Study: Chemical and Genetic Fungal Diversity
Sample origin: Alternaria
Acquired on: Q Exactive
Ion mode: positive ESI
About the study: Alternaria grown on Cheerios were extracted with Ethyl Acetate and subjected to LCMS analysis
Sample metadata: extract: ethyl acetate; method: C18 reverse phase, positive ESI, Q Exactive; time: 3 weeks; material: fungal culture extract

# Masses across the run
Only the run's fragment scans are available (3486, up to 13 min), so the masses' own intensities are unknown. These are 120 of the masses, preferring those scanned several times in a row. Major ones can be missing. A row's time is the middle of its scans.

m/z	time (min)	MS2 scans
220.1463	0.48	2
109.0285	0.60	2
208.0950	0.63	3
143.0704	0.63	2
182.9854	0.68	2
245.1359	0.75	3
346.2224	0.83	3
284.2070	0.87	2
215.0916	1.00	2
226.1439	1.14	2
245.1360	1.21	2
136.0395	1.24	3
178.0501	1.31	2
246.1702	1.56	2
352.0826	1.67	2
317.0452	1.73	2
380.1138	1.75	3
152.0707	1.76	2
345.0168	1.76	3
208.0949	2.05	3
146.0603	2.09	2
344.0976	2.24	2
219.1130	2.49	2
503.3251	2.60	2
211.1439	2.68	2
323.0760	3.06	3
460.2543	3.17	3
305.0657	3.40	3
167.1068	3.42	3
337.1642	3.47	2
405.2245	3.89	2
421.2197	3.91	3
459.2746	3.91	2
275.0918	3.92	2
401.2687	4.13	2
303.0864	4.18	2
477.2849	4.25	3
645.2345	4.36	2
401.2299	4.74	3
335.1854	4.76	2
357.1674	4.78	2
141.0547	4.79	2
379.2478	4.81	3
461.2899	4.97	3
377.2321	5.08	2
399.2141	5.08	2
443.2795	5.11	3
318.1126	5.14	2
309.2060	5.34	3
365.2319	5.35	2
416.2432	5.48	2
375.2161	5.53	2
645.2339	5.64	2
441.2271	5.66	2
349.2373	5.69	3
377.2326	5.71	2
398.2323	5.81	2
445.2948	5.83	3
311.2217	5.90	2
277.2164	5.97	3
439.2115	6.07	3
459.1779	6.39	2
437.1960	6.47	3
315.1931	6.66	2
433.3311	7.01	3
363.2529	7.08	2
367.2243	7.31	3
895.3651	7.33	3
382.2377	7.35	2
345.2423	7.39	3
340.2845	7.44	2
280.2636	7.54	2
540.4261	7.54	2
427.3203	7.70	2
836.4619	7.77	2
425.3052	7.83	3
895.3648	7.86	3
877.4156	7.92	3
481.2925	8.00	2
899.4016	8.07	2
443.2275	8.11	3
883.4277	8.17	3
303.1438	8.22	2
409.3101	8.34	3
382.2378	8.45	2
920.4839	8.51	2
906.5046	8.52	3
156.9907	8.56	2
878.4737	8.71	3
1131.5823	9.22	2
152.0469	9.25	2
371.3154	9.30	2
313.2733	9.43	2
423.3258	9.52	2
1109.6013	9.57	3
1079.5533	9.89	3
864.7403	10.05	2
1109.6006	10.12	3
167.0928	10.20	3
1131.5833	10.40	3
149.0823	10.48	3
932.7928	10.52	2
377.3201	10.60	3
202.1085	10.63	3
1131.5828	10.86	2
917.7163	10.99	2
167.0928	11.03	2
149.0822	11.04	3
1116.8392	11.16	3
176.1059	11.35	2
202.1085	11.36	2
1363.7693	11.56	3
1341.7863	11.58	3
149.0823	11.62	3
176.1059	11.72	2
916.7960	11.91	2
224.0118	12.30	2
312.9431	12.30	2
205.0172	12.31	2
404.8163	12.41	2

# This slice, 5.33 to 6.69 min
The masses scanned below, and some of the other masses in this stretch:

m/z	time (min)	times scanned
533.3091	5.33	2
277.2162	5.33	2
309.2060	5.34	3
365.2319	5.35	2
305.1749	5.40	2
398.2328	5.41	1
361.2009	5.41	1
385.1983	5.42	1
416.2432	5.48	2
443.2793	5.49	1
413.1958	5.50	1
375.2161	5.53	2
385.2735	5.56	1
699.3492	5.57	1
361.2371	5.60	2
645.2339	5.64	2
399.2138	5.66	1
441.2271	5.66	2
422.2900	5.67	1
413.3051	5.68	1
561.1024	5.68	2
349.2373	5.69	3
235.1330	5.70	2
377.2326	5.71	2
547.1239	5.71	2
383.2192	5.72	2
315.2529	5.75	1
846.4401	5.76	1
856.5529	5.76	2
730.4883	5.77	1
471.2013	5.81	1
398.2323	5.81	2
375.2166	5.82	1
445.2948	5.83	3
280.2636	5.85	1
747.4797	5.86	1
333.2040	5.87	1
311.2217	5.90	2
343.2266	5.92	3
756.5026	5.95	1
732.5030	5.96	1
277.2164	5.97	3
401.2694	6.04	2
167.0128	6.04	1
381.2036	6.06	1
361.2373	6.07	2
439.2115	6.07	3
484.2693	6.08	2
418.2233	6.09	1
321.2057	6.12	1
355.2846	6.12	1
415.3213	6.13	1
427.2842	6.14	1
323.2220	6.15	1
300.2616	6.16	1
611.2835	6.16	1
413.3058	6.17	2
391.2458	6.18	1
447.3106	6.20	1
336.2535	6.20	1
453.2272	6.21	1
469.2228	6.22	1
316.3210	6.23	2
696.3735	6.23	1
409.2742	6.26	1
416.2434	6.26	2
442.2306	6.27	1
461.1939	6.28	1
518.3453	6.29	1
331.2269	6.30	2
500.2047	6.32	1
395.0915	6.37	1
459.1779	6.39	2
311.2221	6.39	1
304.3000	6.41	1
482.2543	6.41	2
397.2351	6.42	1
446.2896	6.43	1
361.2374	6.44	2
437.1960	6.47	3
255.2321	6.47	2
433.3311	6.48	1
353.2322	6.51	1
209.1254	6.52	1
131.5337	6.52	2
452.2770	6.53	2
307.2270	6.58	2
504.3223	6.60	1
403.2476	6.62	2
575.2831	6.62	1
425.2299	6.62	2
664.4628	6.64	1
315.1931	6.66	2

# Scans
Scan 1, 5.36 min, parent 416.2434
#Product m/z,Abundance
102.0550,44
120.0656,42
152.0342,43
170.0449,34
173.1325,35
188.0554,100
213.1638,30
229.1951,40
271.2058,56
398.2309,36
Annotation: Ion formula C24H34NO5+; adduct and structure open.
Fragment ions: 102.0550 = C4H8NO2+; 120.0656 = C4H10NO3+; 152.0342 = C7H6NO3+; 170.0449 = C7H8NO4+; 173.1325 = C13H17+; 188.0554 = C7H10NO5+; 213.1638 = C16H21+; 229.1951 = C17H25+; 271.2058 = C19H27O+

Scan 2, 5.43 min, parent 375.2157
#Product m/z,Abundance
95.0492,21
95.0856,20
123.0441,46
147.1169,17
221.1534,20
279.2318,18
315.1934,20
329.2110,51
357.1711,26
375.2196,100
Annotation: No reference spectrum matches. No formula scored well. Precursor loses CH2O2 to 329.2110. Low-mass fragments fit 147.1169 C11H15+, 123.0441 C7H7O2+, 95.0856 C7H11+, 95.0492 C6H7O+.

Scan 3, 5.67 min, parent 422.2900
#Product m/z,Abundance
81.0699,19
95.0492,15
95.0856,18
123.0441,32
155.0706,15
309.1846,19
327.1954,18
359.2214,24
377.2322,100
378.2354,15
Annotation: Ion formula C24H40NO5+; adduct and structure open.
Fragment ions: 81.0699 = C6H9+; 95.0492 = C6H7O+; 95.0856 = C7H11+; 123.0441 = C7H7O2+; 155.0706 = C8H11O3+; 309.1846 = C21H25O2+; 327.1954 = C21H27O3+; 359.2214 = C22H31O4+; 377.2322 = C22H33O5+ (C2H7N lost)

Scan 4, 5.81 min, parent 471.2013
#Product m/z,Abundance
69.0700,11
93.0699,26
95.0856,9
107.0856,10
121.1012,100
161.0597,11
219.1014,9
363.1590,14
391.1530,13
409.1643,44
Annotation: Ion formula C26H31O8+; adduct and structure open.
Fragment ions: 69.0700 = C5H9+; 93.0699 = C7H9+; 95.0856 = C7H11+; 107.0856 = C8H11+; 121.1012 = C9H13+; 161.0597 = C10H9O2+; 219.1014 = C13H15O3+; 363.1590 = C23H23O4+; 391.1530 = C24H23O5+; 409.1643 = C24H25O6+ (C2H6O2 lost)

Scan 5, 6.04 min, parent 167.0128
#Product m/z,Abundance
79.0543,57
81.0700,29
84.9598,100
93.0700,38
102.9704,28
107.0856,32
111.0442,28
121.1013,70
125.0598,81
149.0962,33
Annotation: Tentative composition C11H3O2+. Possibly formed in the source. Some main peaks are unassigned, so the spectrum may be mixed.

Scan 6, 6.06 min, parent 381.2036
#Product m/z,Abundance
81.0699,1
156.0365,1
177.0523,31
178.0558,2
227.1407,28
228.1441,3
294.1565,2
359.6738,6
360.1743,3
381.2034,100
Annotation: Likely formula C22H30O4 ([M+Na]+, ion C22H30NaO4+).
Fragment ions: 81.0699 = C6H9+; 177.0523 = C8H10NaO3+; 227.1407 = C14H20NaO+; 381.2034 = C22H30NaO4+ precursor

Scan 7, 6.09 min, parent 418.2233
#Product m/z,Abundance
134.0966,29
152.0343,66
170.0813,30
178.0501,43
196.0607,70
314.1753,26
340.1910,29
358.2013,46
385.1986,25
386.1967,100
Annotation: Ion formula C23H32NO6+; adduct and structure open.
Fragment ions: 134.0966 = C9H12N+; 152.0343 = C7H6NO3+; 170.0813 = C8H12NO3+; 178.0501 = C9H8NO3+; 196.0607 = C9H10NO4+; 314.1753 = C19H24NO3+; 340.1910 = C21H26NO3+ (C2H6O3 lost); 358.2013 = C21H28NO4+ (C2H4O2 lost); 386.1967 = C22H28NO5+ (CH4O lost)

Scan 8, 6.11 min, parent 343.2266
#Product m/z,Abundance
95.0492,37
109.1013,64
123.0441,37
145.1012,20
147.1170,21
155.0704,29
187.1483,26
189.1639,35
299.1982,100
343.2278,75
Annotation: Ion formula C22H31O3+; adduct and structure open. Class: Prenol lipids.
Fragment ions: 95.0492 = C6H7O+; 109.1013 = C8H13+; 123.0441 = C7H7O2+; 145.1012 = C11H13+; 147.1170 = C11H15+; 155.0704 = C8H11O3+; 187.1483 = C14H19+; 189.1639 = C14H21+; 343.2278 = C22H31O3+ precursor

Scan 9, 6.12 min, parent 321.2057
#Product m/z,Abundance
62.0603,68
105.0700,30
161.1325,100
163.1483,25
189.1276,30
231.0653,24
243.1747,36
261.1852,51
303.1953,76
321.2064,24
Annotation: Likely formula C19H28O4 ([M+H]+, ion C19H29O4+).
Fragment ions: 105.0700 = C8H9+; 161.1325 = C12H17+; 163.1483 = C12H19+; 189.1276 = C13H17O+; 243.1747 = C17H23O+ (C2H6O3 lost); 261.1852 = C17H25O2+ (C2H4O2 lost); 303.1953 = C19H27O3+ (H2O lost); 321.2064 = C19H29O4+ precursor

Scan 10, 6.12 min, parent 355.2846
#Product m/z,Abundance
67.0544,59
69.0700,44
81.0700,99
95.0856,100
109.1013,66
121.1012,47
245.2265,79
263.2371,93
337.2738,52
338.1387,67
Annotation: Likely formula C21H38O4 ([M+H]+, ion C21H39O4+).
Fragment ions: 67.0544 = C5H7+; 69.0700 = C5H9+; 81.0700 = C6H9+; 95.0856 = C7H11+; 109.1013 = C8H13+; 121.1012 = C9H13+; 245.2265 = C18H29+; 263.2371 = C18H31O+ (C3H8O3 lost); 337.2738 = C21H37O3+ (H2O lost)

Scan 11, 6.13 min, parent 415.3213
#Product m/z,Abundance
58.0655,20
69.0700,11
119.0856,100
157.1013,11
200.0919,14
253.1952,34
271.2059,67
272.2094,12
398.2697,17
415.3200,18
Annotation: [M+H]+ of C27H42O3; probably diosgenin, CC1CCC2(OC1)OC1CC3C4CC=C5CC(O)CCC5(C)C4CCC3(C)C1C2C or a near isomer.
Structure candidates for C27H42O3 [M+H]+, most likely first: diosgenin, CC1CCC2(OC1)OC1CC3C4CC=C5CC(O)CCC5(C)C4CCC3(C)C1C2C: 0.21; CC1CCC2(OC1)OC1CC3C4CC(O)C5CC=CCC5(C)C4CCC3(C)C1C2C: 0.07; Pseudodiosgenin, CC1=C(CCC(C)CO)OC2CC3C4CC=C5CC(O)CCC5(C)C4CCC3(C)C12: 0.04; none of these: 0.68
Fragment ions: 69.0700 = C5H9+; 119.0856 = C9H11+; 157.1013 = C12H13+; 253.1952 = C19H25+; 271.2059 = C19H27O+; 415.3200 = C27H43O3+ precursor

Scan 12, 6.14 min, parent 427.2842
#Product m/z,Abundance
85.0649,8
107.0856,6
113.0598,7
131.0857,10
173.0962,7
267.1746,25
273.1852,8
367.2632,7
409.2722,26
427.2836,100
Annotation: Likely formula C27H38O4 ([M+H]+, ion C27H39O4+). Class: Steroids and steroid derivatives.
Fragment ions: 85.0649 = C5H9O+; 107.0856 = C8H11+; 113.0598 = C6H9O2+; 131.0857 = C10H11+; 173.0962 = C12H13O+; 267.1746 = C19H23O+; 273.1852 = C18H25O2+; 367.2632 = C25H35O2+ (C2H4O2 lost); 427.2836 = C27H39O4+ precursor

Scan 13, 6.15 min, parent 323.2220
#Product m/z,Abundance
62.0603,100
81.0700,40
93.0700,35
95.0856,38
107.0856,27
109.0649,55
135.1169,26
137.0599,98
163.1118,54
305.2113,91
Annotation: Ion formula C19H31O4+; adduct and structure open.
Fragment ions: 81.0700 = C6H9+; 93.0700 = C7H9+; 95.0856 = C7H11+; 107.0856 = C8H11+; 109.0649 = C7H9O+; 135.1169 = C10H15+; 137.0599 = C8H9O2+; 163.1118 = C11H15O+; 305.2113 = C19H29O3+ (H2O lost)

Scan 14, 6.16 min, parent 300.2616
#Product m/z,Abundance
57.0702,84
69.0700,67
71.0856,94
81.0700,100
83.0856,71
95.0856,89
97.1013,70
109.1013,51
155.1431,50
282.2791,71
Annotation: Tentative composition C18H35O3+. What was isolated is the M+1 isotope of that ion.

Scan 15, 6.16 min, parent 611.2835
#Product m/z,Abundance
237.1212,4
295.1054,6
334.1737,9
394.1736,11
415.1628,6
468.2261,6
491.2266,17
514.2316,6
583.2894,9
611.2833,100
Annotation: Tentative composition C33H40N4NaO6+.
Structure candidates for C33H40N4O6 [M+Na]+, most likely first: CC(C)C1NC(=O)C2CCCN2C(=O)C(Cc2ccccc2)NC(=O)C(Cc2ccccc2)OC(=O)C2CCCN2C1=O (in silico): 0.13; none of these: 0.87
Fragment ions: 237.1212 = C10H18N2NaO3+; 295.1054 = C15H16N2NaO3+; 334.1737 = C15H25N3NaO4+; 394.1736 = C20H25N3NaO4+; 468.2261 = C27H31N3NaO3+; 491.2266 = C25H32N4NaO5+; 514.2316 = C28H33N3NaO5+ (C5H7NO lost); 583.2894 = C32H40N4NaO5+ (CO lost); 611.2833 = C33H40N4NaO6+ precursor

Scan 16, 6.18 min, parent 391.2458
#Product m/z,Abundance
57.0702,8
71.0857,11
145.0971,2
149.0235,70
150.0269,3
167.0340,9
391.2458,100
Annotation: Likely formula C21H36O5 ([M+Na]+, ion C21H36NaO5+). This scan alone may not settle the call.
Fragment ions: 57.0702 = C4H9+; 71.0857 = C5H11+; 149.0235 = C8H5O3+; 167.0340 = C8H7O4+; 391.2458 = C21H36NaO5+ precursor

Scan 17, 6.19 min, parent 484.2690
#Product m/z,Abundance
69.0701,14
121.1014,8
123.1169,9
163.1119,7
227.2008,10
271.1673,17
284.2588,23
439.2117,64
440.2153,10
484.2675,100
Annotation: Tentative composition C26H39NNaO6+. This scan alone may not settle the call.
Fragment ions: 69.0701 = C5H9+; 121.1014 = C9H13+; 123.1169 = C9H15+; 163.1119 = C11H15O+; 227.2008 = C14H27O2+; 271.1673 = C16H24NaO2+; 284.2588 = C17H34NO2+; 484.2675 = C26H39NNaO6+ precursor

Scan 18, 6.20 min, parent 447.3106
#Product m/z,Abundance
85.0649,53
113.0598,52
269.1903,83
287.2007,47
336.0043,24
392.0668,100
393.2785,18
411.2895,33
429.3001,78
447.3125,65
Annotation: Ion formula C27H43O5+; adduct and structure open. Class: Steroids and steroid derivatives.
Fragment ions: 85.0649 = C5H9O+; 113.0598 = C6H9O2+; 269.1903 = C19H25O+; 287.2007 = C19H27O2+; 393.2785 = C27H37O2+ (3 H2O lost); 411.2895 = C27H39O3+ (2 H2O lost); 429.3001 = C27H41O4+ (H2O lost); 447.3125 = C27H43O5+ precursor

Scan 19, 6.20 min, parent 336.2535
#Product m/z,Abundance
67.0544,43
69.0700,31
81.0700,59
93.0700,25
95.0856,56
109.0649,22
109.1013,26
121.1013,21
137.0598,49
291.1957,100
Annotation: Ion formula C20H34NO3+; adduct and structure open.
Fragment ions: 67.0544 = C5H7+; 69.0700 = C5H9+; 81.0700 = C6H9+; 93.0700 = C7H9+; 95.0856 = C7H11+; 109.0649 = C7H9O+; 109.1013 = C8H13+; 121.1013 = C9H13+; 137.0598 = C8H9O2+; 291.1957 = C18H27O3+ (C2H7N lost)

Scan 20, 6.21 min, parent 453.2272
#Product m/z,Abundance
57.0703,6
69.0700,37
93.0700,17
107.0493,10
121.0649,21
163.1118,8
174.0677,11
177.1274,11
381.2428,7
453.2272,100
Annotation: Tentative composition C27H33O6+.
Fragment ions: 57.0703 = C4H9+; 69.0700 = C5H9+; 93.0700 = C7H9+; 107.0493 = C7H7O+; 121.0649 = C8H9O+; 163.1118 = C11H15O+; 174.0677 = C11H10O2+•; 177.1274 = C12H17O+; 381.2428 = C25H33O3+ (C2O3 lost); 453.2272 = C27H33O6+ precursor

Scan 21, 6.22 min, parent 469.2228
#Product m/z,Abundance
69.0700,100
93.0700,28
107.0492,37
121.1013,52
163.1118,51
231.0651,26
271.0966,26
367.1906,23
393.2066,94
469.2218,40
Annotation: Ion formula C27H33O7+; adduct and structure open.
Fragment ions: 69.0700 = C5H9+; 93.0700 = C7H9+; 107.0492 = C7H7O+; 121.1013 = C9H13+; 163.1118 = C11H15O+; 231.0651 = C13H11O4+; 271.0966 = C16H15O4+; 367.1906 = C23H27O4+; 393.2066 = C25H29O4+ (C2H4O3 lost); 469.2218 = C27H33O7+ precursor

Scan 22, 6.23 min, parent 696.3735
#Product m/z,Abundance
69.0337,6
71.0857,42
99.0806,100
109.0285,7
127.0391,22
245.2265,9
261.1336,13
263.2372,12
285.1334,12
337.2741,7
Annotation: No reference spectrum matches. Ranked ion formulas (unconfirmed): C39H54NO10+ 0.30. Low-mass fragments fit 127.0391 C6H7O3+, 109.0285 C6H5O2+, 99.0806 C6H11O+, 71.0857 C5H11+, 69.0337 C4H5O+.

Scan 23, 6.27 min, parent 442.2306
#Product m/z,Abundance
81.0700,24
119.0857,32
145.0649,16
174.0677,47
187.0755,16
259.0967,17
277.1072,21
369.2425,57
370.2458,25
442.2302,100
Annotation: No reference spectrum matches. No formula scored well. Low-mass fragments fit 119.0857 C9H11+, 81.0700 C6H9+.

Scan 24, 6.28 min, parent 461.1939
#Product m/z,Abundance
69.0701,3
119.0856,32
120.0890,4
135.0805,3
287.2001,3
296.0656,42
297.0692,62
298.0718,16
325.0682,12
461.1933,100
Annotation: Likely formula C26H30O6 ([M+Na]+, ion C26H30NaO6+).
Fragment ions: 69.0701 = C5H9+; 119.0856 = C9H11+; 135.0805 = C9H11O+; 287.2001 = C19H27O2+; 296.0656 = C15H13NaO5+•; 325.0682 = C16H14NaO6+; 461.1933 = C26H30NaO6+ precursor

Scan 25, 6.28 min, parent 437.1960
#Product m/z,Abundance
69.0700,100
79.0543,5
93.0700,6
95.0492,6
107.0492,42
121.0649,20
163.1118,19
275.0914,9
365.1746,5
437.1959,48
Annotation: Tentative composition C26H29O6+.
Fragment ions: 69.0700 = C5H9+; 79.0543 = C6H7+; 93.0700 = C7H9+; 95.0492 = C6H7O+; 107.0492 = C7H7O+; 121.0649 = C8H9O+; 163.1118 = C11H15O+; 275.0914 = C15H15O5+; 365.1746 = C23H25O4+ (C3H4O2 lost); 437.1959 = C26H29O6+ precursor

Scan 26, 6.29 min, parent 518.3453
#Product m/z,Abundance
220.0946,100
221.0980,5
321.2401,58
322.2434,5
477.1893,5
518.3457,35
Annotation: Tentative composition C28H49NNaO6+.
Fragment ions: 220.0946 = C10H15NNaO3+; 321.2401 = C18H34NaO3+; 518.3457 = C28H49NNaO6+ precursor

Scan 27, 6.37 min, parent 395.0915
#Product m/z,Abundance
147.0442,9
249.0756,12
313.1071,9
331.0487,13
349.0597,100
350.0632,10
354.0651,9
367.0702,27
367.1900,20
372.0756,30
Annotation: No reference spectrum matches. No formula scored well.

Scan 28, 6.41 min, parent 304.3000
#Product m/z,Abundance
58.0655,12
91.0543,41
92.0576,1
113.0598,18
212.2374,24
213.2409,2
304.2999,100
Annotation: [M]+ of C21H38N: Benzododecinium, CCCCCCCCCCCC[N+](C)(C)Cc1ccccc1, or an isomer much like it.
Fragment ions: 58.0655 = C3H8N+; 91.0543 = C7H7+; 212.2374 = C14H30N+ (C7H8 lost); 304.2999 = C21H38N+ precursor

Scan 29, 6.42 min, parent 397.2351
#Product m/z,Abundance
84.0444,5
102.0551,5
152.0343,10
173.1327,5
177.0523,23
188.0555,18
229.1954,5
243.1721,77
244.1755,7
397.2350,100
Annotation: Likely formula C23H34O4 ([M+Na]+, ion C23H34NaO4+).
Fragment ions: 173.1327 = C13H17+; 177.0523 = C8H10NaO3+; 229.1954 = C17H25+; 243.1721 = C15H24NaO+; 397.2350 = C23H34NaO4+ precursor

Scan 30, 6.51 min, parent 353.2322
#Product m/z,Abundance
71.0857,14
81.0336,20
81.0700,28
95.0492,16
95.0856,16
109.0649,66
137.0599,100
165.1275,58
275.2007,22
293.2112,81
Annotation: Tentative composition C20H33O5+.
Fragment ions: 71.0857 = C5H11+; 81.0336 = C5H5O+; 81.0700 = C6H9+; 95.0492 = C6H7O+; 95.0856 = C7H11+; 109.0649 = C7H9O+; 137.0599 = C8H9O2+; 165.1275 = C11H17O+; 275.2007 = C18H27O2+ (C2H6O3 lost); 293.2112 = C18H29O3+ (C2H4O2 lost)

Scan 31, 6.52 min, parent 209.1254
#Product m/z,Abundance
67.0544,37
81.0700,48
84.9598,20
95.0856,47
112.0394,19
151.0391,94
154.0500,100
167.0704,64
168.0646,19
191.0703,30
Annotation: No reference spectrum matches. No formula scored well. Low-mass fragments fit 95.0856 C7H11+, 81.0700 C6H9+, 67.0544 C5H7+.

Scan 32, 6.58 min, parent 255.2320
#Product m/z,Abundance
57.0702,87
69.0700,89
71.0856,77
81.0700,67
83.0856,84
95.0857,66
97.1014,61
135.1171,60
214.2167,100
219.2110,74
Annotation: Ion formula C16H31O2+; adduct and structure open. Class: Fatty Acyls.
Fragment ions: 57.0702 = C4H9+; 69.0700 = C5H9+; 71.0856 = C5H11+; 81.0700 = C6H9+; 83.0856 = C6H11+; 95.0857 = C7H11+; 97.1014 = C7H13+; 135.1171 = C10H15+; 219.2110 = C16H27+ (2 H2O lost)

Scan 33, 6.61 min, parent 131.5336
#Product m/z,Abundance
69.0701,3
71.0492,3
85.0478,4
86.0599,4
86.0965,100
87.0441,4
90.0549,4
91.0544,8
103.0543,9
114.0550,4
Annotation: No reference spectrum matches. No formula scored well.

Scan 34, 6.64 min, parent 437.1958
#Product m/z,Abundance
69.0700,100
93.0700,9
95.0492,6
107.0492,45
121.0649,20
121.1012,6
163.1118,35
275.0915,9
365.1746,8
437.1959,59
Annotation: Tentative composition C26H29O6+.
Fragment ions: 69.0700 = C5H9+; 93.0700 = C7H9+; 95.0492 = C6H7O+; 107.0492 = C7H7O+; 121.0649 = C8H9O+; 121.1012 = C9H13+; 163.1118 = C11H15O+; 275.0915 = C15H15O5+; 365.1746 = C23H25O4+ (C3H4O2 lost); 437.1959 = C26H29O6+ precursor

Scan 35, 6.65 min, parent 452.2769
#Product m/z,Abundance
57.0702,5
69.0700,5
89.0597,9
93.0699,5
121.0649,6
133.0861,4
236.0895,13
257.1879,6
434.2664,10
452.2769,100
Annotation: Likely formula C26H39NO4 ([M+Na]+, ion C26H39NNaO4+). This scan alone may not settle the call.
Fragment ions: 57.0702 = C4H9+; 69.0700 = C5H9+; 93.0699 = C7H9+; 121.0649 = C8H9O+; 236.0895 = C10H15NNaO4+; 257.1879 = C16H26NaO+; 434.2664 = C26H37NNaO3+ (H2O lost); 452.2769 = C26H39NNaO4+ precursor

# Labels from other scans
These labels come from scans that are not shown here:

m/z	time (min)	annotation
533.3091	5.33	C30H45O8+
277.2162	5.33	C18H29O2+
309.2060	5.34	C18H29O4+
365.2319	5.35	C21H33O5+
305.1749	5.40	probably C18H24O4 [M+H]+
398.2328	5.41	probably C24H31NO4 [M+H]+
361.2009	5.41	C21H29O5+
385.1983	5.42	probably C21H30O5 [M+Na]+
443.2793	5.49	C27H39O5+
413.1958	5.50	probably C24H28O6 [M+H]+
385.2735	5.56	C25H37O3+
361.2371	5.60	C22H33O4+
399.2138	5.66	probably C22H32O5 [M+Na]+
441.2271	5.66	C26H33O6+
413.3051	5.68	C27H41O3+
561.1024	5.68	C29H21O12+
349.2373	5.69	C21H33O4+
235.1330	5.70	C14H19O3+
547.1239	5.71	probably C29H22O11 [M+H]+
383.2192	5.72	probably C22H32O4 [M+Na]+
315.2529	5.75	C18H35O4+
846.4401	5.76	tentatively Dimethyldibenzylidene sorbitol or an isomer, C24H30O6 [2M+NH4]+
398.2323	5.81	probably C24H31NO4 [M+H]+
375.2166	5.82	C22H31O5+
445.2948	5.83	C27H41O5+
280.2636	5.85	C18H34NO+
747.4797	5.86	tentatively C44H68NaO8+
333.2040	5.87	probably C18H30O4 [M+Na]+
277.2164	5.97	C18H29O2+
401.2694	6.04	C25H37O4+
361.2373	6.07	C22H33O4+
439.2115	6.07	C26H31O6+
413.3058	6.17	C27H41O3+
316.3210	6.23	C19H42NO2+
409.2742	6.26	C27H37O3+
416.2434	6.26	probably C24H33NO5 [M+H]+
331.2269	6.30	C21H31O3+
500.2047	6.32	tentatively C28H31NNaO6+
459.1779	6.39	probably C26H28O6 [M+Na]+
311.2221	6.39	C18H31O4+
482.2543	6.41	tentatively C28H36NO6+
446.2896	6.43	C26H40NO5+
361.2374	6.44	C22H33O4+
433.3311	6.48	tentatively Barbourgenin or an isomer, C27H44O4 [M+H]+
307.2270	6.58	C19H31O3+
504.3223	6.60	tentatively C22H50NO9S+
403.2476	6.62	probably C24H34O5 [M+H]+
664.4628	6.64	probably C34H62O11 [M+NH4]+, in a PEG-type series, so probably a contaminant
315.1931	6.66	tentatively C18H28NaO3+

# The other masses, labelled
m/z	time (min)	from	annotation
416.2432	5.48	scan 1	C24H34NO5+
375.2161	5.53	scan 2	unlabelled
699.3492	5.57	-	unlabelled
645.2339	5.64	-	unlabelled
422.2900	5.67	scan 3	C24H40NO5+
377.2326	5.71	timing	probably [M+H]+ of the molecule that gives 399.2138 (C22H32O5)
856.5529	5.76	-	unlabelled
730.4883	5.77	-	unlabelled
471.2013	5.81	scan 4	C26H31O8+
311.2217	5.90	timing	probably [M+H]+ of the molecule that gives 333.2040 (C18H30O4)
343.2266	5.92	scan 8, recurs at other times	C22H31O3+ (perhaps background, or a peak's tail)
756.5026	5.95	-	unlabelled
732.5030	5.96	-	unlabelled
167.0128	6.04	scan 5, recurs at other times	tentatively C11H3O2+ (the spectrum may be mixed) (perhaps background, or a peak's tail)
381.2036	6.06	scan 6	probably C22H30O4 [M+Na]+
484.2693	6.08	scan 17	tentatively C26H39NNaO6+
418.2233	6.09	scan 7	C23H32NO6+
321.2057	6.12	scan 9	probably C19H28O4 [M+H]+
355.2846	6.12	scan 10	probably C21H38O4 [M+H]+
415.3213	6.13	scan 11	likely diosgenin or an isomer, C27H42O3 [M+H]+
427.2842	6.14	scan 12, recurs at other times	probably C27H38O4 [M+H]+ (perhaps background, or a peak's tail)
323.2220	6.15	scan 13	C19H31O4+
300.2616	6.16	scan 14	perhaps an isotope peak of C18H35O3+
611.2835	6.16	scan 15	tentatively C33H40N4NaO6+
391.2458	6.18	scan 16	probably C21H36O5 [M+Na]+
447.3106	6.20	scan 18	C27H43O5+
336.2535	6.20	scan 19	C20H34NO3+
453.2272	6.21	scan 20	tentatively C27H33O6+
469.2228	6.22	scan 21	C27H33O7+
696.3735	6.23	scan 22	unlabelled
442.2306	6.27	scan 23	unlabelled
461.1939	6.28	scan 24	probably C26H30O6 [M+Na]+
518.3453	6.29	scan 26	tentatively C28H49NNaO6+
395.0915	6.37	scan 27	unlabelled
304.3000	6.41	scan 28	Benzododecinium or an isomer, C21H38N [M]+, usually a lab contaminant
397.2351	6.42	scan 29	probably C23H34O4 [M+Na]+
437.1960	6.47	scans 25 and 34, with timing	probably [M+H]+ of the molecule that gives 459.1779 (C26H28O6)
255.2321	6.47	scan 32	C16H31O2+
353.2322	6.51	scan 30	tentatively C20H33O5+
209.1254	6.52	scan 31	unlabelled
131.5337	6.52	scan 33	unlabelled
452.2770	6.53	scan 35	probably C26H39NO4 [M+Na]+
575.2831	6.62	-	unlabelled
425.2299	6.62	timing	probably [M+Na]+ of the molecule that gives 403.2476 (C24H34O5)

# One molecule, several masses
- At 5.66 min, 2 masses probably come from one molecule, C22H32O5: 399.2138 [M+Na]+ and 377.2326 [M+H]+.
- At 5.87 min, 2 masses probably come from one molecule, C18H30O4: 333.2040 [M+Na]+ and 311.2217 [M+H]+.
- At 6.39 min, 2 masses probably come from one molecule, C26H28O6: 459.1779 [M+Na]+ and 437.1960 [M+H]+.
- At 6.62 min, 2 masses probably come from one molecule, C24H34O5: 403.2476 [M+H]+ and 425.2299 [M+Na]+.